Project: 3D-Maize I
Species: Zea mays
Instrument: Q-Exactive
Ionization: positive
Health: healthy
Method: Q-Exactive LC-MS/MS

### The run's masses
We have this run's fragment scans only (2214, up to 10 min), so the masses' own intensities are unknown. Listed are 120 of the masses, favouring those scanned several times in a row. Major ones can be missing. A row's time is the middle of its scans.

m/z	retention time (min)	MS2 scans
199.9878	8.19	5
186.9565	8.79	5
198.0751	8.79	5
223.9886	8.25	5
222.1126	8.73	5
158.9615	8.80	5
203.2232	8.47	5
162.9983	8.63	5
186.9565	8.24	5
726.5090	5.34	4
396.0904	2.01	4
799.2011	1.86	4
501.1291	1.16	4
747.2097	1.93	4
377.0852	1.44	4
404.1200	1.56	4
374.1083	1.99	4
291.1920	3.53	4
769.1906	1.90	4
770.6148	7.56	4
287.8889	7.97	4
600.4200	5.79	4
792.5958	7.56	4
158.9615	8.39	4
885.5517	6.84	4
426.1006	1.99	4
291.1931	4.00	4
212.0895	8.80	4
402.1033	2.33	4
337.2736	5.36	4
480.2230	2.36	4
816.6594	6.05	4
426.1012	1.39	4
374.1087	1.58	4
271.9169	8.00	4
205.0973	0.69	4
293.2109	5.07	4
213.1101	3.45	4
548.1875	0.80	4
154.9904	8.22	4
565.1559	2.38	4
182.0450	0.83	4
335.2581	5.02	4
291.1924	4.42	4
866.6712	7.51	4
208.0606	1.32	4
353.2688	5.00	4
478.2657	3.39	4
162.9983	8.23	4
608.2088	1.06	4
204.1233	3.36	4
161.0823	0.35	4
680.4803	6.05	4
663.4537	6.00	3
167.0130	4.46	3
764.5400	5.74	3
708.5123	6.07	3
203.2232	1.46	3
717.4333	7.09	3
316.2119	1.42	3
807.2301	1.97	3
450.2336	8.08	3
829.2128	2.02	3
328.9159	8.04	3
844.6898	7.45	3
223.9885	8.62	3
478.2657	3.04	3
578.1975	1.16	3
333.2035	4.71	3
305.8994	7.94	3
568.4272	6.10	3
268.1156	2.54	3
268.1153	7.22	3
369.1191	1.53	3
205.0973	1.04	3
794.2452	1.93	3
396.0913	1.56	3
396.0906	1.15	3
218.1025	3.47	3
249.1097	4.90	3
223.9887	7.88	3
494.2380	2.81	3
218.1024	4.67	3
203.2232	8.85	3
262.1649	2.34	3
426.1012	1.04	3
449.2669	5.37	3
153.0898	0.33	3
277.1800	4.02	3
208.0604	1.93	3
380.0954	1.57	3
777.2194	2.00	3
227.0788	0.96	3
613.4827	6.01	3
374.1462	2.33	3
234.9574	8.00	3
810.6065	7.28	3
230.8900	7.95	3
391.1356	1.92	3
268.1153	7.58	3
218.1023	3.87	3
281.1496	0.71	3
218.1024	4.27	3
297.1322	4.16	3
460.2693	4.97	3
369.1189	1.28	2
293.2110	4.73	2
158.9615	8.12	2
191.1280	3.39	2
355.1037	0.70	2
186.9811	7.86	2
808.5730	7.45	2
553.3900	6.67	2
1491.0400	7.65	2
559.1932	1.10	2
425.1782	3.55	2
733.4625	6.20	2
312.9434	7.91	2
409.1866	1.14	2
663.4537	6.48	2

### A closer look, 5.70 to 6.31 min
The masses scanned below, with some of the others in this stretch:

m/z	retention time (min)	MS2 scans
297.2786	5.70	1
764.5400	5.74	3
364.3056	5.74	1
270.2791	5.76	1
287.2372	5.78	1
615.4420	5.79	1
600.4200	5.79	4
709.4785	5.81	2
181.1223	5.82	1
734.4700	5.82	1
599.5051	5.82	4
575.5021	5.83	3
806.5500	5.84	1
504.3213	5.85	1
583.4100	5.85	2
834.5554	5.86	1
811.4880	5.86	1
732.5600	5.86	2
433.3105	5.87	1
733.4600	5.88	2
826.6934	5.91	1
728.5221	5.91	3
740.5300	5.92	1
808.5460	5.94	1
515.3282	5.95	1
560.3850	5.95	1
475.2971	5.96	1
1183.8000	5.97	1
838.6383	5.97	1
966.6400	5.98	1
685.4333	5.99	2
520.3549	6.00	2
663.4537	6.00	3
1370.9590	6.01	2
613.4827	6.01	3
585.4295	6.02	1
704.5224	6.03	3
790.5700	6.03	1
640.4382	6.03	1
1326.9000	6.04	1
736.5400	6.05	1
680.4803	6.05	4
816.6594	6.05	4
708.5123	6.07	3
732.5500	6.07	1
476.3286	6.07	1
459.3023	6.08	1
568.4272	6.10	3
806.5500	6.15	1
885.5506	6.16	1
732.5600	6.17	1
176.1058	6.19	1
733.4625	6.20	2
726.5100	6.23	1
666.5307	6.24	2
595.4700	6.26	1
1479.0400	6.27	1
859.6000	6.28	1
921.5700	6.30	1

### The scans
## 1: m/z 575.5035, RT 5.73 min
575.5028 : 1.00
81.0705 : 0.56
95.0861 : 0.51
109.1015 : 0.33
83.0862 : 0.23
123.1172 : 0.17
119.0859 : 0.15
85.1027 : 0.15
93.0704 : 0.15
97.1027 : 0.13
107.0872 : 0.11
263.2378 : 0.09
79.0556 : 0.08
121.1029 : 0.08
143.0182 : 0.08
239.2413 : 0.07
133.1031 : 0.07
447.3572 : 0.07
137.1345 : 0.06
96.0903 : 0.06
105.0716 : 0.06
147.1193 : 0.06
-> Ion formula probably C37H67O4+. This spectrum alone may not be enough to confirm it. Confidence 0.67.
Fragment ions:
- m/z 575.5028 C37H67O4+ precursor
- m/z 263.2378 C18H31O+
- m/z 123.1172 C9H15+
- m/z 119.0859 C9H11+
- m/z 109.1015 C8H13+
- m/z 95.0861 C7H11+
- m/z 93.0704 C7H9+
- m/z 83.0862 C6H11+
- m/z 81.0705 C6H9+

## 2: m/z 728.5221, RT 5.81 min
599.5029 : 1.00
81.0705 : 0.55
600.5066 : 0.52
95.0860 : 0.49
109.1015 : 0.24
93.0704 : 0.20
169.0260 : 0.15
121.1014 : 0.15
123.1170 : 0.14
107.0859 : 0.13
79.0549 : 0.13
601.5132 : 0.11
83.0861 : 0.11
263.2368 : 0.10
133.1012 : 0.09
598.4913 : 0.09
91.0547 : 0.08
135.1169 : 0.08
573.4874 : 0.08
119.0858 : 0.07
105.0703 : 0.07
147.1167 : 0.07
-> Likely CCCCCC=CCC=CCCCCCCCC(=O)OCC(COP(=O)(O)OC)OC(=O)CCCCCCCC=CCC=CCCCCC or a close isomer (C40H71O8P, [M+NH4]+). Confidence 0.72.
Fragment ions:
- m/z 599.5029 C39H67O4+
- m/z 573.4874 C37H65O4+
- m/z 263.2368 C18H31O+
- m/z 169.0260 C4H10O5P+
- m/z 147.1167 C11H15+
- m/z 135.1169 C10H15+
- m/z 133.1012 C10H13+
- m/z 123.1170 C9H15+
- m/z 121.1014 C9H13+
- m/z 119.0858 C9H11+
- m/z 109.1015 C8H13+
- m/z 107.0859 C8H11+
- m/z 105.0703 C8H9+
- m/z 95.0860 C7H11+
- m/z 93.0704 C7H9+
- m/z 91.0547 C7H7+
- m/z 83.0861 C6H11+
- m/z 81.0705 C6H9+
- m/z 79.0549 C6H7+

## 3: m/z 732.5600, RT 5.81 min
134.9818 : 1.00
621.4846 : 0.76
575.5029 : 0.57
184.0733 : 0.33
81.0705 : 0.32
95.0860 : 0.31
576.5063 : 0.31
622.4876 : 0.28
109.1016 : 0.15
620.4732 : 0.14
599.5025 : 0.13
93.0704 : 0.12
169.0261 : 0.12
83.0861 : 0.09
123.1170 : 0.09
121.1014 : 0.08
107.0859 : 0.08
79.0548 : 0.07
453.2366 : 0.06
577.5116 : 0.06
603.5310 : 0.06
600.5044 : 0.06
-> By mass alone: 123.1170 C9H15+, 121.1014 C9H13+, 109.1016 C8H13+, 107.0859 C8H11+, 95.0860 C7H11+, 93.0704 C7H9+, 83.0861 C6H11+, 81.0705 C6H9+, 79.0548 C6H7+.

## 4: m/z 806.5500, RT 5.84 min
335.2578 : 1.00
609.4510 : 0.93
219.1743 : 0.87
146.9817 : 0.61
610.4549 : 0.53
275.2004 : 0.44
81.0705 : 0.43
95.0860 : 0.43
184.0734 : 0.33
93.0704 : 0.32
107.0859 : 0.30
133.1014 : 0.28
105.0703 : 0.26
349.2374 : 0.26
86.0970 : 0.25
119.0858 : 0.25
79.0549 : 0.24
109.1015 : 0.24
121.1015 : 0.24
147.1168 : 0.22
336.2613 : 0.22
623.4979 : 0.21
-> By mass alone: 147.1168 C11H15+, 133.1014 C10H13+, 121.1015 C9H13+, 119.0858 C9H11+, 109.1015 C8H13+, 107.0859 C8H11+, 105.0703 C8H9+, 95.0860 C7H11+, 93.0704 C7H9+, 86.0970 C5H12N+, 81.0705 C6H9+, 79.0549 C6H7+.

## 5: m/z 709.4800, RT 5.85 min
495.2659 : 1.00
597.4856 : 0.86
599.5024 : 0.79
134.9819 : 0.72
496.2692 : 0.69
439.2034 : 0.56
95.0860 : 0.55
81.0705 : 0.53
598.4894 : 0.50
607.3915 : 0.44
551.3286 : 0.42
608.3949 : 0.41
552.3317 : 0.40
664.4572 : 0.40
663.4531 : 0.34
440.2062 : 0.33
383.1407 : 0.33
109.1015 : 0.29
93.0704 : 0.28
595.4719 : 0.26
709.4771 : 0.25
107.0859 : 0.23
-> The ion is C38H71NaO8P+. Confidence 0.92. Class: Glycerophospholipids.
Fragment ions:
- m/z 709.4771 C38H71NaO8P+ precursor
- m/z 599.5024 C37H68NaO4+
- m/z 134.9819 CH5NaO4P+
- m/z 109.1015 C8H13+
- m/z 107.0859 C8H11+
- m/z 95.0860 C7H11+
- m/z 93.0704 C7H9+
- m/z 81.0705 C6H9+

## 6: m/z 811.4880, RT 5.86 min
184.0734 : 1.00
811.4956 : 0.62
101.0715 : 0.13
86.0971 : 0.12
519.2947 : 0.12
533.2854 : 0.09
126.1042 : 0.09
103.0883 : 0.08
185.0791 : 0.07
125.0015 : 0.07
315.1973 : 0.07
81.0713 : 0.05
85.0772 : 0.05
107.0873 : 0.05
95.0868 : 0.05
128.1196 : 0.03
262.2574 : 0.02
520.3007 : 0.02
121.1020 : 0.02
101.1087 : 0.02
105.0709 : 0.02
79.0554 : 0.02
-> By mass alone: 101.0715 C4H9N2O+, 86.0971 C5H12N+.

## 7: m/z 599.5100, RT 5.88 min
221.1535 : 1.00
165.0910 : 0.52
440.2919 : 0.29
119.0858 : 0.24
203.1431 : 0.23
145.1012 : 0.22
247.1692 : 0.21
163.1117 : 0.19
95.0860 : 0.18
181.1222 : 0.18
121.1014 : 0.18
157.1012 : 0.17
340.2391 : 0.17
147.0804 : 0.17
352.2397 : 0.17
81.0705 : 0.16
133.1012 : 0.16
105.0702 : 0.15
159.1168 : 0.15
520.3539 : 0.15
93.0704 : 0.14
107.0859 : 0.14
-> By mass alone: 159.1168 C12H15+, 157.1012 C12H13+, 145.1012 C11H13+, 133.1012 C10H13+, 121.1014 C9H13+, 119.0858 C9H11+, 107.0859 C8H11+, 105.0702 C8H9+, 95.0860 C7H11+, 93.0704 C7H9+, 81.0705 C6H9+.

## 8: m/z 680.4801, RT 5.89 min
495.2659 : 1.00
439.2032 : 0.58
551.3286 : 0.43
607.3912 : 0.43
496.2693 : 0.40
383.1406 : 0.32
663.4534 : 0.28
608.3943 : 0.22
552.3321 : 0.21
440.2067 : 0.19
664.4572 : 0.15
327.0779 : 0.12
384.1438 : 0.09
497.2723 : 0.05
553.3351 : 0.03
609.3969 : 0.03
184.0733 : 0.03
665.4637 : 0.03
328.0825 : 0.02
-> [M+NH4]+ of C42H63O4P, probably Tris(2,4-di-tert-butylphenyl)phosphate, CC(C)(C)c1ccc(OP(=O)(Oc2ccc(C(C)(C)C)cc2C(C)(C)C)Oc2ccc(C(C)(C)C)cc2C(C)(C)C)c(C(C)(C)C)c1. Confidence 0.86. Class: Organic phosphoric acids and derivatives.
Fragment ions:
- m/z 663.4534 C42H64O4P+ (NH3 lost)
- m/z 607.3912 C38H56O4P+ (C4H11N lost)
- m/z 551.3286 C34H48O4P+
- m/z 495.2659 C30H40O4P+
- m/z 439.2032 C26H32O4P+
- m/z 383.1406 C22H24O4P+
- m/z 327.0779 C18H16O4P+
Candidates for C42H63O4P [M+NH4]+, with the chance of each:
- Tris(2,4-di-tert-butylphenyl)phosphate, CC(C)(C)c1ccc(OP(=O)(Oc2ccc(C(C)(C)C)cc2C(C)(C)C)Oc2ccc(C(C)(C)C)cc2C(C)(C)C)c(C(C)(C)C)c1 86%
- other 14%

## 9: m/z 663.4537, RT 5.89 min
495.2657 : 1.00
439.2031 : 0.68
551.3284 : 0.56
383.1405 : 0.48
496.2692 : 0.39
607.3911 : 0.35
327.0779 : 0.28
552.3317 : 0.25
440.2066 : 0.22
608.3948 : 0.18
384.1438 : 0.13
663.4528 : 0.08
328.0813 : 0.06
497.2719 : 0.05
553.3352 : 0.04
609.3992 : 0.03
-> Elutes with scan 8, and the two masses fit one molecule, C42H63O4P, as [M+NH4]+ there and [M+H]+ here. [M+H]+, C42H63O4P, CC(C)(C)c1ccc(OP(=O)(Oc2ccc(C(C)(C)C)cc2C(C)(C)C)Oc2ccc(C(C)(C)C)cc2C(C)(C)C)c(C(C)(C)C)c1, Tris(2,4-di-tert-butylphenyl)phosphate [level 2]. (Organic phosphoric acids and derivatives).
Fragment ions:
- m/z 663.4528 C42H64O4P+ precursor
- m/z 607.3911 C38H56O4P+ (C4H8 lost)
- m/z 551.3284 C34H48O4P+
- m/z 495.2657 C30H40O4P+
- m/z 439.2031 C26H32O4P+
- m/z 383.1405 C22H24O4P+
- m/z 327.0779 C18H16O4P+

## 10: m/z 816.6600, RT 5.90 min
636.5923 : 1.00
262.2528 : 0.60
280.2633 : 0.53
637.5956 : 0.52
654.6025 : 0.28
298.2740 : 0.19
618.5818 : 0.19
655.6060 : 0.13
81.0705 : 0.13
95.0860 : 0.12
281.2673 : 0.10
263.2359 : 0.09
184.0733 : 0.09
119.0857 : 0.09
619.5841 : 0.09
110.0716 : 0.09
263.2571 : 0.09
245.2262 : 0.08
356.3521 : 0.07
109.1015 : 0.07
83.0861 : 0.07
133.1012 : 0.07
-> C46H90NO10+; most likely C46H89NO10 as [M+H]+. No structure assigned. Confidence 0.85.
Fragment ions:
- m/z 654.6025 C40H80NO5+
- m/z 637.5956 C44H77O2+
- m/z 636.5923 C40H78NO4+
- m/z 618.5818 C40H76NO3+
- m/z 356.3521 C22H46NO2+
- m/z 298.2740 C18H36NO2+
- m/z 280.2633 C18H34NO+
- m/z 262.2528 C18H32N+
- m/z 245.2262 C18H29+
- m/z 133.1012 C10H13+
- m/z 119.0857 C9H11+
- m/z 109.1015 C8H13+
- m/z 95.0860 C7H11+
- m/z 83.0861 C6H11+
- m/z 81.0705 C6H9+

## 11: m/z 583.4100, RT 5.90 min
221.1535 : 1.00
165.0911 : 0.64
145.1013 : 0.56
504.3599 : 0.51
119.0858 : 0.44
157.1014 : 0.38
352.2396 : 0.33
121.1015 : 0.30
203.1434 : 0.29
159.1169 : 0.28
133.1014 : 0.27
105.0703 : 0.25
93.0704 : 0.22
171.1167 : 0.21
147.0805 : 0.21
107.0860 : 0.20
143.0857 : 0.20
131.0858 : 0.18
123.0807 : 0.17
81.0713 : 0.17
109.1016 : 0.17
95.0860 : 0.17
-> Formula candidates: C35H55N2O5+, score 0.44. By mass alone: 171.1167 C13H15+, 159.1169 C12H15+, 157.1014 C12H13+, 145.1013 C11H13+, 143.0857 C11H11+, 133.1014 C10H13+, 131.0858 C10H11+, 121.1015 C9H13+, 119.0858 C9H11+, 109.1016 C8H13+, 107.0860 C8H11+, 105.0703 C8H9+, 95.0860 C7H11+, 93.0704 C7H9+.

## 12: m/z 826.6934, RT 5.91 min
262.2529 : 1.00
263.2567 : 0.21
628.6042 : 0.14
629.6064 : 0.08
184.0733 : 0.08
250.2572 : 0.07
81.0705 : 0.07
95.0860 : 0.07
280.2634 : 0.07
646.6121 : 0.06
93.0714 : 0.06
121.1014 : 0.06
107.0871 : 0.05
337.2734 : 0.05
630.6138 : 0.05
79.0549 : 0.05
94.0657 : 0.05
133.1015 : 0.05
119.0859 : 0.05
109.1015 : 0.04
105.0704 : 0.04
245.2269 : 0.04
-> By mass alone: 121.1014 C9H13+, 95.0860 C7H11+, 81.0705 C6H9+.

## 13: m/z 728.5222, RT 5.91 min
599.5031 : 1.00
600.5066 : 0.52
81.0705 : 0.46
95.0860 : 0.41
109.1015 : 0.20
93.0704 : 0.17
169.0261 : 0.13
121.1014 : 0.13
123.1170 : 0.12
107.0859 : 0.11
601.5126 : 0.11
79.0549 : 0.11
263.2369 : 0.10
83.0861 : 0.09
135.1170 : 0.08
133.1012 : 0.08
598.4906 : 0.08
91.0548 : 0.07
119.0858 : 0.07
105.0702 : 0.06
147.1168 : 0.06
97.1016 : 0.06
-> Likely CCCCCC=CCC=CCCCCCCCC(=O)OCC(COP(=O)(O)OC)OC(=O)CCCCCCCC=CCC=CCCCCC or a close isomer (C40H71O8P, [M+NH4]+). Confidence 0.72.
Fragment ions:
- m/z 599.5031 C39H67O4+
- m/z 263.2369 C18H31O+
- m/z 169.0261 C4H10O5P+
- m/z 147.1168 C11H15+
- m/z 135.1170 C10H15+
- m/z 133.1012 C10H13+
- m/z 123.1170 C9H15+
- m/z 121.1014 C9H13+
- m/z 119.0858 C9H11+
- m/z 109.1015 C8H13+
- m/z 107.0859 C8H11+
- m/z 105.0702 C8H9+
- m/z 97.1016 C7H13+
- m/z 95.0860 C7H11+
- m/z 93.0704 C7H9+
- m/z 91.0548 C7H7+
- m/z 83.0861 C6H11+
- m/z 81.0705 C6H9+
- m/z 79.0549 C6H7+

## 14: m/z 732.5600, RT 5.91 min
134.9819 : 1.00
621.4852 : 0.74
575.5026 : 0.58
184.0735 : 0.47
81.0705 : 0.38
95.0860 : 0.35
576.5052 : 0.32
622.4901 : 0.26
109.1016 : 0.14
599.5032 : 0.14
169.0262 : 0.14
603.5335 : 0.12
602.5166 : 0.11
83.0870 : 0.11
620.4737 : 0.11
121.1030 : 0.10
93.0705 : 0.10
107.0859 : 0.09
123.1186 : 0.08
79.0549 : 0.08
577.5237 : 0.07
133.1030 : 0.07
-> By mass alone: 109.1016 C8H13+, 107.0859 C8H11+, 95.0860 C7H11+, 93.0705 C7H9+, 81.0705 C6H9+, 79.0549 C6H7+.

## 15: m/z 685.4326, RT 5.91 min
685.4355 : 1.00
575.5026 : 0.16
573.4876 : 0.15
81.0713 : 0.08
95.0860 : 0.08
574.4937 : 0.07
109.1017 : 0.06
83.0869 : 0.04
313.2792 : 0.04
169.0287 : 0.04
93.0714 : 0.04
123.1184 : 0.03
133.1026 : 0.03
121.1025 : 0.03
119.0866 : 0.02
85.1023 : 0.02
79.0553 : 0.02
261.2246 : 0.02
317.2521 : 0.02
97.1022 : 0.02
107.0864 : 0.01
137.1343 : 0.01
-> Comes out with scan 8, and together they fit one molecule, C42H63O4P, as [M+NH4]+ there and [M+Na]+ here. That would make the ion C42H63NaO4P+.

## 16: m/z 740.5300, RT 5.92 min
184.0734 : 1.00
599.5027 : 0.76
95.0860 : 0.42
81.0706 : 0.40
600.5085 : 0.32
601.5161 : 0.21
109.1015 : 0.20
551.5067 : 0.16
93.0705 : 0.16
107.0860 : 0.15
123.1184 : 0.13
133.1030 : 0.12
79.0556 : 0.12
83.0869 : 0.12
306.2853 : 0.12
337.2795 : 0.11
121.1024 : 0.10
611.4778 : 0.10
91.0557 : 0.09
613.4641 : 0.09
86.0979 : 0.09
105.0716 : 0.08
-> By mass alone: 109.1015 C8H13+, 107.0860 C8H11+, 95.0860 C7H11+, 93.0705 C7H9+, 81.0706 C6H9+.

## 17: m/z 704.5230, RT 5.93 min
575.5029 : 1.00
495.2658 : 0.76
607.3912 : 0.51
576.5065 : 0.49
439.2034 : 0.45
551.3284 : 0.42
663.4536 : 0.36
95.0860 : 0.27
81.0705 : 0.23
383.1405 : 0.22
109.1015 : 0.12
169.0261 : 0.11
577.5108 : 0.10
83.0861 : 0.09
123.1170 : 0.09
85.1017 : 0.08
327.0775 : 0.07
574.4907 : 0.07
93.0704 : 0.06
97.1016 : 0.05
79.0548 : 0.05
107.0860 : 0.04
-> Tentatively CCCCC=CCC=CCCCCCCCC(=O)OC(COC(=O)CCCCCCCCCCCCCCCC)COP(=O)(O)OC or a related isomer (C38H71O8P, [M+NH4]+).

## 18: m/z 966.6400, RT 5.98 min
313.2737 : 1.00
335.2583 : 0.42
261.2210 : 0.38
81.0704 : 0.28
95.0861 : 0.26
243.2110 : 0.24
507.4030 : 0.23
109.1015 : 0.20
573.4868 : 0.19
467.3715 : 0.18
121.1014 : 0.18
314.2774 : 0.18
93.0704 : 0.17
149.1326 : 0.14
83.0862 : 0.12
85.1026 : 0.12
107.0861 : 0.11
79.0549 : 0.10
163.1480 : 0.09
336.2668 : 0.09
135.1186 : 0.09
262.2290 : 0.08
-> By mass alone: 163.1480 C12H19+, 149.1326 C11H17+, 121.1014 C9H13+, 109.1015 C8H13+, 107.0861 C8H11+, 95.0861 C7H11+, 93.0704 C7H9+, 83.0862 C6H11+, 81.0704 C6H9+, 79.0549 C6H7+.

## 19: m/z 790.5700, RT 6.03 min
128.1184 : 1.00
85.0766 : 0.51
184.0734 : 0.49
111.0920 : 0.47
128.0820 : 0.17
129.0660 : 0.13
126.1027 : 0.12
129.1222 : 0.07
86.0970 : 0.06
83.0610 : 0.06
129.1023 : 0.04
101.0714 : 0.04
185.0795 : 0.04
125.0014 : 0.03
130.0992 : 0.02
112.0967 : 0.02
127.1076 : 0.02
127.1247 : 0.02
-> By mass alone: 129.0660 C5H9N2O2+, 128.1184 C6H14N3+, 128.0820 C5H10N3O+, 126.1027 C6H12N3+, 111.0920 C6H11N2+, 86.0970 C5H12N+, 85.0766 C4H9N2+, 83.0610 C4H7N2+.

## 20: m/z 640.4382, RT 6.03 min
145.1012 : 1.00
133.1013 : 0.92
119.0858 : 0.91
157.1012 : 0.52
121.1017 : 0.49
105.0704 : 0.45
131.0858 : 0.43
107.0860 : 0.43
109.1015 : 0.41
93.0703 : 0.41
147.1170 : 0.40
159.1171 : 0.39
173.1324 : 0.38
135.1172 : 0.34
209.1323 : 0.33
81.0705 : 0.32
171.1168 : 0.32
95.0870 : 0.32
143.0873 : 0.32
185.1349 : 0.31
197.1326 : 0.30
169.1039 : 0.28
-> Ion formula probably C42H58NO4+. Confidence 0.72.
Fragment ions:
- m/z 209.1323 C16H17+
- m/z 197.1326 C15H17+
- m/z 173.1324 C13H17+
- m/z 171.1168 C13H15+
- m/z 159.1171 C12H15+
- m/z 157.1012 C12H13+
- m/z 147.1170 C11H15+
- m/z 145.1012 C11H13+
- m/z 135.1172 C10H15+
- m/z 133.1013 C10H13+
- m/z 131.0858 C10H11+
- m/z 121.1017 C9H13+
- m/z 119.0858 C9H11+
- m/z 109.1015 C8H13+
- m/z 107.0860 C8H11+
- m/z 105.0704 C8H9+
- m/z 93.0703 C7H9+
- m/z 81.0705 C6H9+

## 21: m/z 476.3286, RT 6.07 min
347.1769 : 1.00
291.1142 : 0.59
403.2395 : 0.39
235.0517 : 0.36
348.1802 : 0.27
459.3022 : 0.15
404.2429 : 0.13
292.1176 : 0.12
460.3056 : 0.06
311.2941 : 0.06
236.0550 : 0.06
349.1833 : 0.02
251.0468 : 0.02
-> [M+NH4]+ of C28H43O3P; best candidate, uncertain: bis(2,4-ditert-butylphenyl) hydrogen phosphite, CC(C)(C)c1ccc(OP(O)Oc2ccc(C(C)(C)C)cc2C(C)(C)C)c(C(C)(C)C)c1. Confidence 0.59. Class: Benzene and substituted derivatives.
Fragment ions:
- m/z 459.3022 C28H44O3P+ (NH3 lost)
- m/z 403.2395 C24H36O3P+ (C4H11N lost)
- m/z 347.1769 C20H28O3P+
- m/z 291.1142 C16H20O3P+
- m/z 235.0517 C12H12O3P+
Candidates for C28H43O3P [M+NH4]+, with the chance of each:
- bis(2,4-ditert-butylphenyl) hydrogen phosphite, CC(C)(C)c1ccc(OP(O)Oc2ccc(C(C)(C)C)cc2C(C)(C)C)c(C(C)(C)C)c1 59%
- other 41%

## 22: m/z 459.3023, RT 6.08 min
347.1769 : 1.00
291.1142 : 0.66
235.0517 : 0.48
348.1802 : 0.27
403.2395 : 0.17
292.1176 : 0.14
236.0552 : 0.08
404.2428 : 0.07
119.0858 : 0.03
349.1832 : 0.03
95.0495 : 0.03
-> Comes out with scan 21, and the two masses fit one molecule, C28H43O3P, as [M+NH4]+ there and [M+H]+ here. So this ion is probably C28H44O3P+.
Fragment ions:
- m/z 403.2395 C24H36O3P+ (C4H8 lost)
- m/z 347.1769 C20H28O3P+
- m/z 291.1142 C16H20O3P+
- m/z 235.0517 C12H12O3P+
Candidates for C28H43O3P [M+H]+, with the chance of each:
- bis(2,4-ditert-butylphenyl) hydrogen phosphite, CC(C)(C)c1ccc(OP(O)Oc2ccc(C(C)(C)C)cc2C(C)(C)C)c(C(C)(C)C)c1 49%
- bis(3,5-ditert-butylphenyl) hydrogen phosphite, CC(C)(C)c1cc(OP(O)Oc2cc(C(C)(C)C)cc(C(C)(C)C)c2)cc(C(C)(C)C)c1 3%
- bis(3,4-ditert-butylphenyl) hydrogen phosphite, CC(C)(C)c1ccc(OP(O)Oc2ccc(C(C)(C)C)c(C(C)(C)C)c2)cc1C(C)(C)C 3%
- other 45%

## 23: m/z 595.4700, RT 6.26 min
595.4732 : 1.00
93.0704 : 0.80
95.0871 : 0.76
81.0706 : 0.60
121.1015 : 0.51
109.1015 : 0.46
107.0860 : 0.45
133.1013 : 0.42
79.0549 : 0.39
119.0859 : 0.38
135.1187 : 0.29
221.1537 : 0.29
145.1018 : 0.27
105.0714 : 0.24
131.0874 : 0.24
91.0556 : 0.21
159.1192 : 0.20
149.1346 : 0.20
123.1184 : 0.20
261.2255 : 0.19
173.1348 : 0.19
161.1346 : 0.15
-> The ion is C39H63O4+. Confidence 1.00. Class: Glycerolipids.
Fragment ions:
- m/z 595.4732 C39H63O4+ precursor
- m/z 221.1537 C14H21O2+
- m/z 145.1018 C11H13+
- m/z 133.1013 C10H13+
- m/z 121.1015 C9H13+
- m/z 119.0859 C9H11+
- m/z 109.1015 C8H13+
- m/z 107.0860 C8H11+
- m/z 93.0704 C7H9+
- m/z 81.0706 C6H9+
- m/z 79.0549 C6H7+

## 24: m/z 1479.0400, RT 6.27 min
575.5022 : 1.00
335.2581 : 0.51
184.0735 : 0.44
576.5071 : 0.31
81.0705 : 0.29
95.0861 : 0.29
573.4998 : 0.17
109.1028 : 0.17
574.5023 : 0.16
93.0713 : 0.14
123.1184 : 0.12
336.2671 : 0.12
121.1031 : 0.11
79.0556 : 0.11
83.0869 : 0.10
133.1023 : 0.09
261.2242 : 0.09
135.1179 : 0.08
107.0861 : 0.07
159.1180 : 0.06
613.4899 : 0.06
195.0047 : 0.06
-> By mass alone: 159.1180 C12H15+, 135.1179 C10H15+, 133.1023 C10H13+, 107.0861 C8H11+, 95.0861 C7H11+, 81.0705 C6H9+.

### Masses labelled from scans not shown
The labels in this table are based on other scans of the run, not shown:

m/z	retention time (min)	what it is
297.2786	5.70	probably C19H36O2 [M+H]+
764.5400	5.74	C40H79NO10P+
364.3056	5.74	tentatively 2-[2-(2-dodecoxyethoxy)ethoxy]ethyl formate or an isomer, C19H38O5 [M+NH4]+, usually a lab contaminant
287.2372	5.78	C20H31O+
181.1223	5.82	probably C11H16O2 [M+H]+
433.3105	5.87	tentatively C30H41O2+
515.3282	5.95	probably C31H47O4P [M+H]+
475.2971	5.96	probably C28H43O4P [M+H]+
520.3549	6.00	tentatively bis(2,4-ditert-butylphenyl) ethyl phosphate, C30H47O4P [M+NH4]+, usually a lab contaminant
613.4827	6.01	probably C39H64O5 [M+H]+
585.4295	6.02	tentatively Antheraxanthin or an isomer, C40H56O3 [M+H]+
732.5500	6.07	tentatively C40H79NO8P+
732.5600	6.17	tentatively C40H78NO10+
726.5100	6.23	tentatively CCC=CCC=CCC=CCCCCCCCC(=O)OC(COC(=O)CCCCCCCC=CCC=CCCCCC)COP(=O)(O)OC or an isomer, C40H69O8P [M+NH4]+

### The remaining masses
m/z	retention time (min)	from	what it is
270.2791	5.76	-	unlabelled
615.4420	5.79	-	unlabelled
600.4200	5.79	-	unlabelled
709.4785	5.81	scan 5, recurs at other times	C38H71NaO8P+ (perhaps background, or a peak's tail)
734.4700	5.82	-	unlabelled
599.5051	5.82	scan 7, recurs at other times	unlabelled (perhaps background, or a peak's tail)
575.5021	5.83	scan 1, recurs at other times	tentatively C37H67O4+ (perhaps background, or a peak's tail)
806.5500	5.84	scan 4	unlabelled
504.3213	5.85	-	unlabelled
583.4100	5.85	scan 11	unlabelled
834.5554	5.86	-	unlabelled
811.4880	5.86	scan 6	unlabelled
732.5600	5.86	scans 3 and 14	unlabelled
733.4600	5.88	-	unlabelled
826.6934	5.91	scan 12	unlabelled
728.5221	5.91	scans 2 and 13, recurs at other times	likely CCCCCC=CCC=CCCCCCCCC(=O)OCC(COP(=O)(O)OC)OC(=O)CCCCCCCC=CCC=CCCCCC or an isomer, C40H71O8P [M+NH4]+ (perhaps background, or a peak's tail)
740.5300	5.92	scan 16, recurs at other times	unlabelled (perhaps background, or a peak's tail)
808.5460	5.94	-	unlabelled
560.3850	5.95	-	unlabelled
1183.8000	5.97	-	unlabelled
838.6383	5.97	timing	probably [M+Na]+ of the molecule that gives 816.6594 (C46H89NO10)
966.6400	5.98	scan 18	unlabelled
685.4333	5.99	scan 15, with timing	probably [M+Na]+ of the molecule that gives 663.4537 (putatively Tris(2,4-di-tert-butylphenyl)phosphate), usually a lab contaminant
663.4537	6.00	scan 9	putatively Tris(2,4-di-tert-butylphenyl)phosphate, C42H63O4P [M+H]+, usually a lab contaminant
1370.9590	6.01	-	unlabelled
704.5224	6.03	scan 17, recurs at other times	tentatively CCCCC=CCC=CCCCCCCCC(=O)OC(COC(=O)CCCCCCCCCCCCCCCC)COP(=O)(O)OC or an isomer, C38H71O8P [M+NH4]+ (perhaps background, or a peak's tail)
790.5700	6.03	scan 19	unlabelled
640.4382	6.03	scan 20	tentatively C42H58NO4+
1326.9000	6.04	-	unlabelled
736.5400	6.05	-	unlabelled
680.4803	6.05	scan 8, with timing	probably [M+NH4]+ of the molecule that gives 663.4537 (putatively Tris(2,4-di-tert-butylphenyl)phosphate), usually a lab contaminant
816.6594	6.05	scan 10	probably C46H89NO10 [M+H]+
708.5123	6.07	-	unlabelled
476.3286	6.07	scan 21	tentatively bis(2,4-ditert-butylphenyl) hydrogen phosphite, C28H43O3P [M+NH4]+, usually a lab contaminant
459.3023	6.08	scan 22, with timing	probably [M+H]+ of the molecule that gives 476.3286 (C28H43O3P), usually a lab contaminant
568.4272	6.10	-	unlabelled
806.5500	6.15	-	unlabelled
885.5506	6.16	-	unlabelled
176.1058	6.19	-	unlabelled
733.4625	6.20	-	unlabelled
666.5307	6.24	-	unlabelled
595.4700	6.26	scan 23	C39H63O4+
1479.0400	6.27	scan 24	unlabelled
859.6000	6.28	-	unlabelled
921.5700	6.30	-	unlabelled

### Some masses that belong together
- At 6.00 min, 3 masses probably come from one molecule, putatively Tris(2,4-di-tert-butylphenyl)phosphate (C42H63O4P), usually a lab contaminant: 663.4537 [M+H]+, 685.4333 [M+Na]+ and 680.4803 [M+NH4]+.
- At 6.05 min, 2 masses probably come from one molecule, C46H89NO10: 816.6594 [M+H]+ and 838.6383 [M+Na]+.
- At 6.07 min, 2 masses probably come from one molecule, tentatively bis(2,4-ditert-butylphenyl) hydrogen phosphite (C28H43O3P), usually a lab contaminant: 476.3286 [M+NH4]+ and 459.3023 [M+H]+.